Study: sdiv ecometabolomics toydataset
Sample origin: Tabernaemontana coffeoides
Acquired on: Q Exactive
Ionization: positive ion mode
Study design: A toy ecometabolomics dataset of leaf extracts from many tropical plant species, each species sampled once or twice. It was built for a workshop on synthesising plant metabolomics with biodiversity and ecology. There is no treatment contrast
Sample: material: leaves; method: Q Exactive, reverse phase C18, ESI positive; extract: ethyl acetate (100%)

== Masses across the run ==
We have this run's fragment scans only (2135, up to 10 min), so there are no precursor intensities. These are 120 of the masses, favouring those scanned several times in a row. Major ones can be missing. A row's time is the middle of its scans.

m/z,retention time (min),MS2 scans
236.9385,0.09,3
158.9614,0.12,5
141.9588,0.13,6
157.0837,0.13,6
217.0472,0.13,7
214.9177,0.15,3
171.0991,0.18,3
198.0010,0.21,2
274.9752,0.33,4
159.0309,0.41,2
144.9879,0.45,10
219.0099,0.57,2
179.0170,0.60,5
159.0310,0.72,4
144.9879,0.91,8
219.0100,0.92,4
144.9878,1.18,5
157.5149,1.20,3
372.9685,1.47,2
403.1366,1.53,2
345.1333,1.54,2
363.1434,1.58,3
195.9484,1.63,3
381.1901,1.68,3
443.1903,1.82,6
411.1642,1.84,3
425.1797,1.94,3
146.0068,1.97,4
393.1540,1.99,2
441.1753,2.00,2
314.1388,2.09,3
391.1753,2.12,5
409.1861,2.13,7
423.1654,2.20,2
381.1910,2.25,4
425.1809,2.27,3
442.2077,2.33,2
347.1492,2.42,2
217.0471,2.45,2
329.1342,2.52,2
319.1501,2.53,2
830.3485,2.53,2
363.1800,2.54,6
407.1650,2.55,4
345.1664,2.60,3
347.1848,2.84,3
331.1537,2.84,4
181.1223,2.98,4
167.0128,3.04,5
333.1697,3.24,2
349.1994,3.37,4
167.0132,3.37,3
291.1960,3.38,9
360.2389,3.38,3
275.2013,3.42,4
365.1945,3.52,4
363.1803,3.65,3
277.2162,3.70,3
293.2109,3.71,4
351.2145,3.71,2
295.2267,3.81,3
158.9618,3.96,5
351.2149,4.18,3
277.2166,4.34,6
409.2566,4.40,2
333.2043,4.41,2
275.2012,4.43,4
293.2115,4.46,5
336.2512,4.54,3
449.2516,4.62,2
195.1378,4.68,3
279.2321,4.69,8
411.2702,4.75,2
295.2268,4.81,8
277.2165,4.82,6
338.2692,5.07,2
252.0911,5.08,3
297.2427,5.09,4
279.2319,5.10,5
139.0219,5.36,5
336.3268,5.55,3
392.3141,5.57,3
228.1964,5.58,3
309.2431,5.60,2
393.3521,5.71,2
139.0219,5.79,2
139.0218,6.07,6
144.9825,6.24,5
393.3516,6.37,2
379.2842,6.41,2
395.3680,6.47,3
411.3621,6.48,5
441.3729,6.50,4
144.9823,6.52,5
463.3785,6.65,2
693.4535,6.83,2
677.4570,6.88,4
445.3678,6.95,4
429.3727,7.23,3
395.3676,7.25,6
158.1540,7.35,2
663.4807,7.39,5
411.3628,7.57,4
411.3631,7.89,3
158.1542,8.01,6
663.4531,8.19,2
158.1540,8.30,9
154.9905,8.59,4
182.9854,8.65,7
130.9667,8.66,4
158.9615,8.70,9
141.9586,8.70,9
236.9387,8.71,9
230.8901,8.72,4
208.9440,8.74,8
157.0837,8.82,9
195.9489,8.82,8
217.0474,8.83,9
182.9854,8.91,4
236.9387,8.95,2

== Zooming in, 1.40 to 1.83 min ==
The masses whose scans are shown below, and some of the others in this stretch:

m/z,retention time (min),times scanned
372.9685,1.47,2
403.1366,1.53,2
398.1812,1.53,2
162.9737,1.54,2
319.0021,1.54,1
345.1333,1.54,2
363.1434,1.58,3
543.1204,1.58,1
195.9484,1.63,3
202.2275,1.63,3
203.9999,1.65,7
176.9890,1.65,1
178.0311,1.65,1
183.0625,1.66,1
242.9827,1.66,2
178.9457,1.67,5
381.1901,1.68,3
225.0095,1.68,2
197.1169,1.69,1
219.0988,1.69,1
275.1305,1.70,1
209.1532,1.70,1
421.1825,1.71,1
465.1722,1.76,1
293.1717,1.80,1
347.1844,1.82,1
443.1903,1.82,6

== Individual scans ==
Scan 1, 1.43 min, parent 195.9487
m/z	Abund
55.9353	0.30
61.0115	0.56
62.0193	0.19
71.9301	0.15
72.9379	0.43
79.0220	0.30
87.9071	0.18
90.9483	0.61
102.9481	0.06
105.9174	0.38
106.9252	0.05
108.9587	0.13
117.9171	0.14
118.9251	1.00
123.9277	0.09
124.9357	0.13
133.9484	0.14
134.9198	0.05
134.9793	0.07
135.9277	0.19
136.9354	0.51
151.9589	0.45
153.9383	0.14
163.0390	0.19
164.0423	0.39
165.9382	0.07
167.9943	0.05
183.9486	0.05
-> Likely inorganic or metal-containing ion. (p = 0.80)

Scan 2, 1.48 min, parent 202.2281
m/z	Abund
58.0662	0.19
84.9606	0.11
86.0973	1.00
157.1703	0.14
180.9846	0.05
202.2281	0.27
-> The ion is C11H28N3+. (p = 1.00). Likely class: Organonitrogen compounds.
Fragment ions:
  m/z 58.0662 C3H8N+ (C8H20N2 lost)
  m/z 86.0973 C5H12N+ (C6H16N2 lost)
  m/z 157.1703 C9H21N2+ (C2H7N lost)
  m/z 202.2281 C11H28N3+ precursor
Structure candidates for C11H27N3 [M+H]+, most likely first:
  2,6,10-Trimethyl-2,6,10-triazaundecane, CN(C)CCCN(C)CCCN(C)C 0.50
  not listed 0.50

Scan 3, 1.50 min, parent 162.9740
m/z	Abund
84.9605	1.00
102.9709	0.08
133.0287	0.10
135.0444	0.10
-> Likely calcium adduct ion: CaC3H7O3S+. (p = 0.60)

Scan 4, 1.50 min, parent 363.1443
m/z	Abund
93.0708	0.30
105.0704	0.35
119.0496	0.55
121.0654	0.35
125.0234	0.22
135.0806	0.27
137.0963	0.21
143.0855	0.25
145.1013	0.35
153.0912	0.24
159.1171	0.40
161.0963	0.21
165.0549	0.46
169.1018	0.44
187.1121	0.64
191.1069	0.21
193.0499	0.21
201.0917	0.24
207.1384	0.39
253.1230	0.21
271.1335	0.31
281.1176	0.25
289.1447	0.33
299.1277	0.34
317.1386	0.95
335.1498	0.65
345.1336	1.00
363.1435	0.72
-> C19H23O7+; most likely C19H22O7 as [M+H]+. No structure assigned. (p = 0.91).
Fragment ions:
  m/z 93.0708 C7H9+
  m/z 105.0704 C8H9+
  m/z 119.0496 C8H7O+
  m/z 121.0654 C8H9O+
  m/z 125.0234 C6H5O3+
  m/z 135.0806 C9H11O+
  m/z 137.0963 C9H13O+
  m/z 143.0855 C11H11+
  m/z 145.1013 C11H13+
  m/z 153.0912 C9H13O2+
  m/z 159.1171 C12H15+
  m/z 161.0963 C11H13O+
  m/z 165.0549 C9H9O3+ (C10H14O4 lost)
  m/z 169.1018 C13H13+ (C6H10O7 lost)
  m/z 187.1121 C13H15O+ (C6H8O6 lost)
  m/z 191.1069 C12H15O2+ (C7H8O5 lost)
  m/z 193.0499 C10H9O4+ (C9H14O3 lost)
  m/z 201.0917 C13H13O2+ (C6H10O5 lost)
  m/z 207.1384 C13H19O2+ (C6H4O5 lost)
  m/z 253.1230 C17H17O2+ (C2H6O5 lost)
  m/z 271.1335 C17H19O3+ (C2H4O4 lost)
  m/z 281.1176 C18H17O3+
  m/z 289.1447 C17H21O4+ (C2H2O3 lost)
  m/z 299.1277 C18H19O4+ (CH2O2 + H2O lost)
  m/z 317.1386 C18H21O5+ (CH2O2 lost)
  m/z 335.1498 C18H23O6+ (CO lost)
  m/z 345.1336 C19H21O6+ (H2O lost)
  m/z 363.1435 C19H23O7+ precursor

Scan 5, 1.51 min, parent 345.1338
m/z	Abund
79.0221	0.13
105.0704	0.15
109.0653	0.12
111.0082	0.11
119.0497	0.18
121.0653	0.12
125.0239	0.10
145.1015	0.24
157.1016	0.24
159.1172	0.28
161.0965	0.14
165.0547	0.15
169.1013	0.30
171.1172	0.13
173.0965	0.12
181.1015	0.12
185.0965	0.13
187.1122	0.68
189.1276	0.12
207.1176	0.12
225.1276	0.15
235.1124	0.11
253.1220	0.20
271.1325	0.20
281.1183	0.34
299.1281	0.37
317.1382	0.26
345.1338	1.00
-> Comes out with scan 4, and together they fit one molecule, C19H22O7, as [M+H]+ there and [M+H-H2O]+ here. That would make the ion C19H21O6+.
Fragment ions:
  m/z 105.0704 C8H9+
  m/z 109.0653 C7H9O+
  m/z 111.0082 C5H3O3+
  m/z 119.0497 C8H7O+
  m/z 121.0653 C8H9O+
  m/z 125.0239 C6H5O3+
  m/z 145.1015 C11H13+
  m/z 157.1016 C12H13+ (C7H8O6 lost)
  m/z 159.1172 C12H15+ (C7H6O6 lost)
  m/z 161.0965 C11H13O+ (C8H8O5 lost)
  m/z 165.0547 C9H9O3+ (C10H12O3 lost)
  m/z 169.1013 C13H13+ (C6H8O6 lost)
  m/z 171.1172 C13H15+ (C6H6O6 lost)
  m/z 173.0965 C12H13O+ (C7H8O5 lost)
  m/z 181.1015 C14H13+ (C5H8O6 lost)
  m/z 185.0965 C13H13O+ (C6H8O5 lost)
  m/z 187.1122 C13H15O+ (C6H6O5 lost)
  m/z 189.1276 C13H17O+ (C6H4O5 lost)
  m/z 207.1176 C16H15+ (C3H6O6 lost)
  m/z 225.1276 C16H17O+ (C3H4O5 lost)
  m/z 235.1124 C17H15O+ (C2H6O5 lost)
  m/z 253.1220 C17H17O2+ (C2H4O4 lost)
  m/z 271.1325 C17H19O3+ (C2H2O3 lost)
  m/z 281.1183 C18H17O3+ (CH2O2 + H2O lost)
  m/z 299.1281 C18H19O4+ (CH2O2 lost)
  m/z 317.1382 C18H21O5+ (CO lost)
  m/z 345.1338 C19H21O6+ precursor

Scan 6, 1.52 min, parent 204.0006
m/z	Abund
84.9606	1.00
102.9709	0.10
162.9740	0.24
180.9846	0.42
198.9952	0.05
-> Likely inorganic or metal-containing ion. (p = 0.80)

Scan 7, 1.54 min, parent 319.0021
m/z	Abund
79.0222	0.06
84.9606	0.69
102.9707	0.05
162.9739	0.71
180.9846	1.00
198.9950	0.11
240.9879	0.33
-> Likely inorganic or metal-containing ion. (p = 0.80)

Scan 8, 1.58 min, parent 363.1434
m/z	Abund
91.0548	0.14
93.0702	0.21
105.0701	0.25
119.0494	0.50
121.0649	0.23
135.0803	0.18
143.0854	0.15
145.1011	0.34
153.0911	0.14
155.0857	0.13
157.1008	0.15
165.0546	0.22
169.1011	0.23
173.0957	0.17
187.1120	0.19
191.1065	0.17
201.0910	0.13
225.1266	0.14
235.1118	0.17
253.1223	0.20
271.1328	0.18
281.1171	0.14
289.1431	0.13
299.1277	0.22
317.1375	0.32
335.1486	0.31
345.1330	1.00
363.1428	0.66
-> C19H23O7+; most likely C19H22O7 as [M+H]+. No structure assigned. (p = 0.92).
Fragment ions:
  m/z 91.0548 C7H7+
  m/z 93.0702 C7H9+
  m/z 105.0701 C8H9+
  m/z 119.0494 C8H7O+
  m/z 121.0649 C8H9O+
  m/z 135.0803 C9H11O+
  m/z 143.0854 C11H11+
  m/z 145.1011 C11H13+
  m/z 153.0911 C9H13O2+
  m/z 155.0857 C12H11+
  m/z 157.1008 C12H13+
  m/z 165.0546 C9H9O3+ (C10H14O4 lost)
  m/z 169.1011 C13H13+ (C6H10O7 lost)
  m/z 173.0957 C12H13O+ (C7H10O6 lost)
  m/z 187.1120 C13H15O+ (C6H8O6 lost)
  m/z 191.1065 C12H15O2+ (C7H8O5 lost)
  m/z 201.0910 C13H13O2+ (C6H10O5 lost)
  m/z 225.1266 C16H17O+ (C3H6O6 lost)
  m/z 235.1118 C17H15O+
  m/z 253.1223 C17H17O2+ (C2H6O5 lost)
  m/z 271.1328 C17H19O3+ (C2H4O4 lost)
  m/z 281.1171 C18H17O3+
  m/z 289.1431 C17H21O4+ (C2H2O3 lost)
  m/z 299.1277 C18H19O4+ (CH2O2 + H2O lost)
  m/z 317.1375 C18H21O5+ (CH2O2 lost)
  m/z 335.1486 C18H23O6+ (CO lost)
  m/z 345.1330 C19H21O6+ (H2O lost)
  m/z 363.1428 C19H23O7+ precursor
Structure candidates for C19H22O7 [M+H]+, most likely first:
  Diosbulbin C, CC12CC(c3ccoc3)OC13CC(OC3=O)C1C(C(=O)O)CC(O)CC12 0.07
  CC12COC3OCC4(C(CC1O)OC(=O)C15CC(CCC14)C(=O)C5=O)C32 0.06
  CC12CCC3OC(=O)C45CC(CC(O)C4C34COC(OC1)C24)C(=O)C5=O 0.04
  not listed 0.83

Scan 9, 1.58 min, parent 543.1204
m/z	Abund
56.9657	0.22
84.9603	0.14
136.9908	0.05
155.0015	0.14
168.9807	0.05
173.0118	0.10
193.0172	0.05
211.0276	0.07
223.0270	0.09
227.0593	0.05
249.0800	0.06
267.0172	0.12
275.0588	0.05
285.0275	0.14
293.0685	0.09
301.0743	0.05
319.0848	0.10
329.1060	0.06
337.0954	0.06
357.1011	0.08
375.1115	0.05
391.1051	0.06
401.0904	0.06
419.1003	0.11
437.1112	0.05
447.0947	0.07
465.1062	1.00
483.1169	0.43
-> Ranked ion formulas (unconfirmed): C20H31O13S2+ 0.24.

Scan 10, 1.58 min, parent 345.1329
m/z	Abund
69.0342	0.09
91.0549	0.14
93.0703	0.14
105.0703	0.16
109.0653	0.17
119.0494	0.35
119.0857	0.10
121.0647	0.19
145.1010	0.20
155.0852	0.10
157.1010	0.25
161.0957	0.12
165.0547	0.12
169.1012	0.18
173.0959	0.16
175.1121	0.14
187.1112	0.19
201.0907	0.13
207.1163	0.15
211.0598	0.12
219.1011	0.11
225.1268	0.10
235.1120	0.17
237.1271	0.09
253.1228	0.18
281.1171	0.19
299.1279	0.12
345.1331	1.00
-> Elutes with scan 4, and together they fit one molecule, C19H22O7, as [M+H]+ there and [M+H-H2O]+ here. The ion is then C19H21O6+.
Fragment ions:
  m/z 69.0342 C4H5O+
  m/z 91.0549 C7H7+
  m/z 93.0703 C7H9+
  m/z 105.0703 C8H9+
  m/z 109.0653 C7H9O+
  m/z 119.0494 C8H7O+
  m/z 119.0857 C9H11+
  m/z 121.0647 C8H9O+
  m/z 145.1010 C11H13+
  m/z 155.0852 C12H11+ (C7H10O6 lost)
  m/z 157.1010 C12H13+ (C7H8O6 lost)
  m/z 161.0957 C11H13O+ (C8H8O5 lost)
  m/z 165.0547 C9H9O3+ (C10H12O3 lost)
  m/z 169.1012 C13H13+ (C6H8O6 lost)
  m/z 173.0959 C12H13O+ (C7H8O5 lost)
  m/z 175.1121 C12H15O+ (C7H6O5 lost)
  m/z 187.1112 C13H15O+ (C6H6O5 lost)
  m/z 201.0907 C13H13O2+ (C6H8O4 lost)
  m/z 207.1163 C16H15+ (C3H6O6 lost)
  m/z 211.0598 C10H11O5+ (C9H10O lost)
  m/z 219.1011 C13H15O3+ (C6H6O3 lost)
  m/z 225.1268 C16H17O+ (C3H4O5 lost)
  m/z 235.1120 C17H15O+ (C2H6O5 lost)
  m/z 237.1271 C17H17O+ (C2H4O5 lost)
  m/z 253.1228 C17H17O2+ (C2H4O4 lost)
  m/z 281.1171 C18H17O3+ (CH2O2 + H2O lost)
  m/z 299.1279 C18H19O4+ (CH2O2 lost)
  m/z 345.1331 C19H21O6+ precursor

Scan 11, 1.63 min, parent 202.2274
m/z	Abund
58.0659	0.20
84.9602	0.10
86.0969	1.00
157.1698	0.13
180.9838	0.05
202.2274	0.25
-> The ion is C11H28N3+. (p = 1.00). Likely class: Organonitrogen compounds.
Fragment ions:
  m/z 58.0659 C3H8N+ (C8H20N2 lost)
  m/z 86.0969 C5H12N+ (C6H16N2 lost)
  m/z 157.1698 C9H21N2+ (C2H7N lost)
  m/z 202.2274 C11H28N3+ precursor
Structure candidates for C11H27N3 [M+H]+, most likely first:
  2,6,10-Trimethyl-2,6,10-triazaundecane, CN(C)CCCN(C)CCCN(C)C 0.51
  not listed 0.49

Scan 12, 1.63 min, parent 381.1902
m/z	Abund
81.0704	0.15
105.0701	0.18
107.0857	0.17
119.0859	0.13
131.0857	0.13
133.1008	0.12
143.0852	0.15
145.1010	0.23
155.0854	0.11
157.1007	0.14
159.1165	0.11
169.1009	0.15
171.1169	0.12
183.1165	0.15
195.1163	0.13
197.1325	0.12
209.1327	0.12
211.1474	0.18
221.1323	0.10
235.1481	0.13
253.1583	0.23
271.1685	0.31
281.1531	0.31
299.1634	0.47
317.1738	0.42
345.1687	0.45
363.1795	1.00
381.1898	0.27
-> C20H29O7+; most likely C20H28O7 as [M+H]+. No structure assigned. (p = 0.92).
Fragment ions:
  m/z 81.0704 C6H9+
  m/z 105.0701 C8H9+
  m/z 107.0857 C8H11+
  m/z 119.0859 C9H11+
  m/z 131.0857 C10H11+
  m/z 133.1008 C10H13+
  m/z 143.0852 C11H11+
  m/z 145.1010 C11H13+
  m/z 155.0854 C12H11+
  m/z 157.1007 C12H13+
  m/z 159.1165 C12H15+
  m/z 169.1009 C13H13+
  m/z 171.1169 C13H15+
  m/z 183.1165 C14H15+ (C6H14O7 lost)
  m/z 195.1163 C15H15+
  m/z 197.1325 C15H17+ (C5H12O7 lost)
  m/z 209.1327 C16H17+
  m/z 211.1474 C16H19+ (C4H10O7 lost)
  m/z 221.1323 C17H17+
  m/z 235.1481 C18H19+
  m/z 253.1583 C18H21O+
  m/z 271.1685 C18H23O2+ (C2H6O5 lost)
  m/z 281.1531 C19H21O2+
  m/z 299.1634 C19H23O3+
  m/z 317.1738 C19H25O4+ (CH2O2 + H2O lost)
  m/z 345.1687 C20H25O5+ (2 H2O lost)
  m/z 363.1795 C20H27O6+ (H2O lost)
  m/z 381.1898 C20H29O7+ precursor

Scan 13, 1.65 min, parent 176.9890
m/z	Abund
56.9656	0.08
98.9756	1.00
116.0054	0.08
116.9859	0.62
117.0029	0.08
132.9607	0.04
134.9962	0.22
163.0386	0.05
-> Likely inorganic or metal-containing ion. (p = 0.80)

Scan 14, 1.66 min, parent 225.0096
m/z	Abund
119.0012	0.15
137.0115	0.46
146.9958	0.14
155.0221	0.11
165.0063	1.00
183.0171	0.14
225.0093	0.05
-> Tentative composition C7H10KN2O2S+. (p = 0.85).
Fragment ions:
  m/z 119.0012 C4H4KN2+ (C3H6O2S lost)
  m/z 137.0115 C4H6KN2O+ (C3H4OS lost)
  m/z 146.9958 C5H4KN2O+ (C2H6OS lost)
  m/z 155.0221 C4H8KN2O2+ (C3H2S lost)
  m/z 165.0063 C5H6KN2O2+ (C2H4S lost)
  m/z 225.0093 C7H10KN2O2S+ precursor

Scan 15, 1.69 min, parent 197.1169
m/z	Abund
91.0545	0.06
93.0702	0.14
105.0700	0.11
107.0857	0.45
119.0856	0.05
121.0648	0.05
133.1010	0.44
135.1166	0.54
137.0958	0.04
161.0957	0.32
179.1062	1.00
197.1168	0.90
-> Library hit: Loliolide; C11H16O3; [M+H]+; C1(C)(C)CC(O)CC2(C)OC(=O)C=C12. Class: Organoheterocyclic compounds / Benzofurans.
Fragment ions:
  m/z 91.0545 C7H7+ (C4H10O3 lost)
  m/z 93.0702 C7H9+ (C4H8O3 lost)
  m/z 105.0700 C8H9+ (C3H8O3 lost)
  m/z 107.0857 C8H11+ (C3H6O3 lost)
  m/z 119.0856 C9H11+ (C2H6O3 lost)
  m/z 121.0648 C8H9O+ (C3H8O2 lost)
  m/z 133.1010 C10H13+ (CH2O2 + H2O lost)
  m/z 135.1166 C10H15+ (CH2O3 lost)
  m/z 137.0958 C9H13O+ (C2H4O2 lost)
  m/z 161.0957 C11H13O+ (2 H2O lost)
  m/z 179.1062 C11H15O2+ (H2O lost)
  m/z 197.1168 C11H17O3+ precursor

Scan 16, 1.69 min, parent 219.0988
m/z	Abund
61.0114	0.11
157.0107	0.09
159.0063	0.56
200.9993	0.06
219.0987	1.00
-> Comes out with scan 15, and the two masses fit one molecule, C11H16O3, as [M+H]+ there and [M+Na]+ here. The ion is then C11H16NaO3+.

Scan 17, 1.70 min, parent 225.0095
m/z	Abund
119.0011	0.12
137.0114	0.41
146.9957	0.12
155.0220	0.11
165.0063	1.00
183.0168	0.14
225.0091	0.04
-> The ion is C7H10KN2O2S+. (p = 1.00).
Fragment ions:
  m/z 119.0011 C4H4KN2+ (C3H6O2S lost)
  m/z 137.0114 C4H6KN2O+ (C3H4OS lost)
  m/z 146.9957 C5H4KN2O+ (C2H6OS lost)
  m/z 155.0220 C4H8KN2O2+ (C3H2S lost)
  m/z 165.0063 C5H6KN2O2+ (C2H4S lost)
  m/z 225.0091 C7H10KN2O2S+ precursor

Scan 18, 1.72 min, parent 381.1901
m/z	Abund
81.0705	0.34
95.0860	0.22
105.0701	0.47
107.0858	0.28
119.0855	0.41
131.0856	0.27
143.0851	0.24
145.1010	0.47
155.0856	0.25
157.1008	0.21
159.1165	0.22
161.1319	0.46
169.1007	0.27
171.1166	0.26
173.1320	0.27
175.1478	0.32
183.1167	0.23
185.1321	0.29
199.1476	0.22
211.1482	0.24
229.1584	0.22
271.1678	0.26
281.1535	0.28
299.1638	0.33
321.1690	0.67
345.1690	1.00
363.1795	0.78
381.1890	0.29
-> C20H29O7+; most likely C20H28O7 as [M+H]+. No structure assigned. (p = 0.76).
Fragment ions:
  m/z 81.0705 C6H9+
  m/z 95.0860 C7H11+
  m/z 105.0701 C8H9+
  m/z 107.0858 C8H11+
  m/z 119.0855 C9H11+
  m/z 131.0856 C10H11+
  m/z 143.0851 C11H11+
  m/z 145.1010 C11H13+
  m/z 155.0856 C12H11+
  m/z 157.1008 C12H13+
  m/z 159.1165 C12H15+
  m/z 161.1319 C12H17+
  m/z 169.1007 C13H13+
  m/z 171.1166 C13H15+
  m/z 173.1320 C13H17+
  m/z 175.1478 C13H19+
  m/z 183.1167 C14H15+ (C6H14O7 lost)
  m/z 185.1321 C14H17+ (C6H12O7 lost)
  m/z 199.1476 C15H19+ (C5H10O7 lost)
  m/z 211.1482 C16H19+ (C4H10O7 lost)
  m/z 229.1584 C16H21O+ (C4H8O6 lost)
  m/z 281.1535 C19H21O2+
  m/z 299.1638 C19H23O3+
  m/z 321.1690 C18H25O5+ (C2H4O2 lost)
  m/z 345.1690 C20H25O5+ (2 H2O lost)
  m/z 363.1795 C20H27O6+ (H2O lost)
  m/z 381.1890 C20H29O7+ precursor

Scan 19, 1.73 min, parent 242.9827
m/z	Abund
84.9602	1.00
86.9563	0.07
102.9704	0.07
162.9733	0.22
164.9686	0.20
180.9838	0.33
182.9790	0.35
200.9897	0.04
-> Likely inorganic or metal-containing ion. (p = 0.80)

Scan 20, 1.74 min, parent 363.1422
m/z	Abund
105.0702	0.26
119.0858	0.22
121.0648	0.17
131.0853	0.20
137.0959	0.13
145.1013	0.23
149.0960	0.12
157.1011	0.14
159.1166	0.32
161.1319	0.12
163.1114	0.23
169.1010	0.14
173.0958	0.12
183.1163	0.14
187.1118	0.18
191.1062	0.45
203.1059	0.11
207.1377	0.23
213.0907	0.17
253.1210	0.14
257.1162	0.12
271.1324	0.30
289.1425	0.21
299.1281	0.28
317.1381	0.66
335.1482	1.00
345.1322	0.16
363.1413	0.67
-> Neutral losses: CO to 335.1482, CH2O2 to 317.1381, CH2O2 + H2O to 299.1281, C2H2O3 to 289.1425. Ranked ion formulas (unconfirmed): C19H23O7+ 0.73; C17H24NaO7+ 0.17. Top candidate: [M+H]+ of C19H22O7. Under C19H23O7+: assigned product ions: 345.1322 C19H21O6+, 335.1482 C18H23O6+, 317.1381 C18H21O5+, 299.1281 C18H19O4+, 289.1425 C17H21O4+, 271.1324 C17H19O3+, 257.1162 C16H17O3+, 253.1210 C17H17O2+, 213.0907 C14H13O2+, 207.1377 C13H19O2+, 203.1059 C13H15O2+, 191.1062 C12H15O2+, 187.1118 C13H15O+, 183.1163 C14H15+, 173.0958 C12H13O+, 169.1010 C13H13+, 163.1114 C11H15O+, 161.1319 C12H17+, 159.1166 C12H15+, 157.1011 C12H13+, 149.0960 C10H13O+, 145.1013 C11H13+, 137.0959 C9H13O+, 131.0853 C10H11+, 121.0648 C8H9O+, 119.0858 C9H11+, 105.0702 C8H9+.

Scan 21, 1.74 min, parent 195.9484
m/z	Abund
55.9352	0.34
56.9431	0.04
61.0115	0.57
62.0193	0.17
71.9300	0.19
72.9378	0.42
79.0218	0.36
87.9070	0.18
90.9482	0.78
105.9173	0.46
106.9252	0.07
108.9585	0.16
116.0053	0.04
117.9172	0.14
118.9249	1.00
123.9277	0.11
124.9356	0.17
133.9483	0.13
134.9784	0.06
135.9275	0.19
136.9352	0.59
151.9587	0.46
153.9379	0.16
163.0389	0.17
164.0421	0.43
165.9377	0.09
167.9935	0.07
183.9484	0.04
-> Likely inorganic or metal-containing ion. (p = 0.80)

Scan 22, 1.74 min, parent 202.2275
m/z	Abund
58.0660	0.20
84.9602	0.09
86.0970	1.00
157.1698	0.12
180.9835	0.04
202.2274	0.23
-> The ion is C11H28N3+. (p = 1.00). Likely class: Organonitrogen compounds.
Fragment ions:
  m/z 58.0660 C3H8N+ (C8H20N2 lost)
  m/z 86.0970 C5H12N+ (C6H16N2 lost)
  m/z 157.1698 C9H21N2+ (C2H7N lost)
  m/z 202.2274 C11H28N3+ precursor
Structure candidates for C11H27N3 [M+H]+, most likely first:
  2,6,10-Trimethyl-2,6,10-triazaundecane, CN(C)CCCN(C)CCCN(C)C 0.51
  not listed 0.49

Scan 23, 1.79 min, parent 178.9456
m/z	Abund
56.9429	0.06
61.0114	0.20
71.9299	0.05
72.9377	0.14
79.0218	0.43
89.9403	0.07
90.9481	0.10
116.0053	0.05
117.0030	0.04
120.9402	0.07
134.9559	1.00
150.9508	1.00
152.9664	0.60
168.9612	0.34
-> Likely inorganic or metal-containing ion. (p = 0.80)

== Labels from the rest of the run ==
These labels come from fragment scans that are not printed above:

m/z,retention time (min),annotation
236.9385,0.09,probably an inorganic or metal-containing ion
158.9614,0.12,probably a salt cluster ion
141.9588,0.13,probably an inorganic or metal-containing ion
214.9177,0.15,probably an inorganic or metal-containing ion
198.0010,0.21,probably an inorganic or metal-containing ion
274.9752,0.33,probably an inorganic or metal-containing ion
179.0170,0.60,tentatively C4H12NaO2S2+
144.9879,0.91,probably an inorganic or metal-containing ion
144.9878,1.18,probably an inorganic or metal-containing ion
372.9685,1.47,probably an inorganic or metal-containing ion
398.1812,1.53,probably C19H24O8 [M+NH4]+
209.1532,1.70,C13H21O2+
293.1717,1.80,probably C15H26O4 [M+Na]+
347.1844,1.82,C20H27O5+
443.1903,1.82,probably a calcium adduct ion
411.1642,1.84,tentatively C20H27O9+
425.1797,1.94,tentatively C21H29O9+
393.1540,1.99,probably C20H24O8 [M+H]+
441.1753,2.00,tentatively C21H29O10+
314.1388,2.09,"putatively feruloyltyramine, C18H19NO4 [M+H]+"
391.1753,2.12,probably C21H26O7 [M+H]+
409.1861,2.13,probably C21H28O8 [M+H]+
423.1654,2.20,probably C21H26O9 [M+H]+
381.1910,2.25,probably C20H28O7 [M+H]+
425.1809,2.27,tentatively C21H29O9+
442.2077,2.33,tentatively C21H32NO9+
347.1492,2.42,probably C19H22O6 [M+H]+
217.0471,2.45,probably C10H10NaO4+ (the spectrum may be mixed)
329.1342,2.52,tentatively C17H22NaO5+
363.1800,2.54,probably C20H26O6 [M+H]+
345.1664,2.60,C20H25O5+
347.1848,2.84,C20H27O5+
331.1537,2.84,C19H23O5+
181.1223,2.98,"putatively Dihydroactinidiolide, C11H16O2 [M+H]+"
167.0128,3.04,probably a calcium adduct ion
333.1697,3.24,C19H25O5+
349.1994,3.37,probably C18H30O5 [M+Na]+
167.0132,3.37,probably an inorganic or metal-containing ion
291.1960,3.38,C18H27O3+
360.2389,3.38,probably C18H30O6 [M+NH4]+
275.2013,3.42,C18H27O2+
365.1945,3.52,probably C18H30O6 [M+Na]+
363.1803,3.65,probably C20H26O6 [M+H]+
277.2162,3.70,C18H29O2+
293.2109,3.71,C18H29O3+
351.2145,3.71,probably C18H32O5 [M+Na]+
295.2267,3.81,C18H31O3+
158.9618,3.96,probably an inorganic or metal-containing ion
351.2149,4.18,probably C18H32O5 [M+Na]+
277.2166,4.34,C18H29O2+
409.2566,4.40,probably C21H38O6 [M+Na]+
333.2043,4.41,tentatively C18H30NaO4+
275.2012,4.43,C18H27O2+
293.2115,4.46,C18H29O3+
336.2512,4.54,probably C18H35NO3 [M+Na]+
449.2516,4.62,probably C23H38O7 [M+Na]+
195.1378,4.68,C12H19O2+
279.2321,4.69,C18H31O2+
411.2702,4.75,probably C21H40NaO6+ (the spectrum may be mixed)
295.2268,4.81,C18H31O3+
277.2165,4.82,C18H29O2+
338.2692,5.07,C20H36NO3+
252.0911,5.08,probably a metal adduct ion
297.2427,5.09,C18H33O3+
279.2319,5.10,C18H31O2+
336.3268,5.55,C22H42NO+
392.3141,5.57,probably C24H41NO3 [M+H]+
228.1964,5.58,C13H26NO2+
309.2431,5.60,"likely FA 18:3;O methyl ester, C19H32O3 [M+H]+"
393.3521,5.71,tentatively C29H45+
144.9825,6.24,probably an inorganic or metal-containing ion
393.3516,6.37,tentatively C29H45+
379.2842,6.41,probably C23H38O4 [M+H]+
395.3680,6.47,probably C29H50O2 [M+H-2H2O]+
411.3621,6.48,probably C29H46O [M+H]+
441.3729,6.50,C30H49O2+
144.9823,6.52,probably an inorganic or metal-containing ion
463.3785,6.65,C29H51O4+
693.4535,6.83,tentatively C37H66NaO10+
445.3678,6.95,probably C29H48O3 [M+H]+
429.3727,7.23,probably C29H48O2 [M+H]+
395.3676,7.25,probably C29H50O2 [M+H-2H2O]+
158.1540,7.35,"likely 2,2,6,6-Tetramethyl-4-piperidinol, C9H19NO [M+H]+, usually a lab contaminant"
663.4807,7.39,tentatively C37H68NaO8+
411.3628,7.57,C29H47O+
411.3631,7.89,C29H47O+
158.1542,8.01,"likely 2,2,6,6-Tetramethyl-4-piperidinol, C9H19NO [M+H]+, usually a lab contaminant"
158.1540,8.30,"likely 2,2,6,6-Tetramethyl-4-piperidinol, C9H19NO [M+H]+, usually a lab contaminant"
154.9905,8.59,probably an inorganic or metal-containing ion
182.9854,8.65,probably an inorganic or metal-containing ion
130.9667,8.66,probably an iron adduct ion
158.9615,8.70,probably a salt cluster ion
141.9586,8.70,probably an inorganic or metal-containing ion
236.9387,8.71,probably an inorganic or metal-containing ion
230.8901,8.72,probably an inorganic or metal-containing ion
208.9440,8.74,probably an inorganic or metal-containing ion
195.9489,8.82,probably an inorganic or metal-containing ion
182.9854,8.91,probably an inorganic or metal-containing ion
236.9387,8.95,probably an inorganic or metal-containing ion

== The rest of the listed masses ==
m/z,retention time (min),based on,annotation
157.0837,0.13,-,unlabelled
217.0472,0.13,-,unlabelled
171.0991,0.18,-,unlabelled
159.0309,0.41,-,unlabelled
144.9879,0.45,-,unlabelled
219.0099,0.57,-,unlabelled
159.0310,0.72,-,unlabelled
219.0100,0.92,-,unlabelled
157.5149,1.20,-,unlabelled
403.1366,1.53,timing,probably [M+Na]+ of the molecule that gives 398.1812 (C19H24O8)
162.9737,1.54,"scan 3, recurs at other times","probably a calcium adduct ion (perhaps background, or a peak's tail)"
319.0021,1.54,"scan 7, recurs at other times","probably an inorganic or metal-containing ion (perhaps background, or a peak's tail)"
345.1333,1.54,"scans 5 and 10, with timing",probably [M+H-H2O]+ of the molecule that gives 363.1434 (C19H22O7)
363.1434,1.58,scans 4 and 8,probably C19H22O7 [M+H]+
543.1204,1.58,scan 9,unlabelled
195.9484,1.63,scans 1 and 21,probably an inorganic or metal-containing ion
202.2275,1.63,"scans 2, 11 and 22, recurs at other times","C11H28N3+ (perhaps background, or a peak's tail)"
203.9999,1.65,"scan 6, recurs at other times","probably an inorganic or metal-containing ion (perhaps background, or a peak's tail)"
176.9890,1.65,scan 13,probably an inorganic or metal-containing ion
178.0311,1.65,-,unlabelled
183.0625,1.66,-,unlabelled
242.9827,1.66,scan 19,probably an inorganic or metal-containing ion
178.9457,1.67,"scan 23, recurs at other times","probably an inorganic or metal-containing ion (perhaps background, or a peak's tail)"
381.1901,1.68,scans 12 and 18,probably C20H28O7 [M+H]+
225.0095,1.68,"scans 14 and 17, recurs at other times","tentatively C7H10KN2O2S+ (perhaps background, or a peak's tail)"
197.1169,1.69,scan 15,"putatively Loliolide, C11H16O3 [M+H]+"
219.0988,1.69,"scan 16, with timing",probably [M+Na]+ of the molecule that gives 197.1169 (putatively Loliolide)
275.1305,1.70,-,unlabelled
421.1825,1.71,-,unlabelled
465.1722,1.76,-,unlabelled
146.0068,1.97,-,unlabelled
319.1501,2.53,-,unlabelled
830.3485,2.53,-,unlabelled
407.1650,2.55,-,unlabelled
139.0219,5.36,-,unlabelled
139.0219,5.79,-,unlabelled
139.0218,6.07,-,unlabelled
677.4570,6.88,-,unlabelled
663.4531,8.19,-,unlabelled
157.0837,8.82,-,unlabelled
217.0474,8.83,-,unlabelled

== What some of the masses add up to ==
- At 1.53 min, 2 masses probably come from one molecule, C19H24O8: 398.1812 [M+NH4]+ and 403.1366 [M+Na]+.
- At 1.58 min, 2 masses probably come from one molecule, C19H22O7: 363.1434 [M+H]+ and 345.1333 [M+H-H2O]+.
- At 1.69 min, 2 masses probably come from one molecule, putatively Loliolide (C11H16O3): 197.1169 [M+H]+ and 219.0988 [M+Na]+.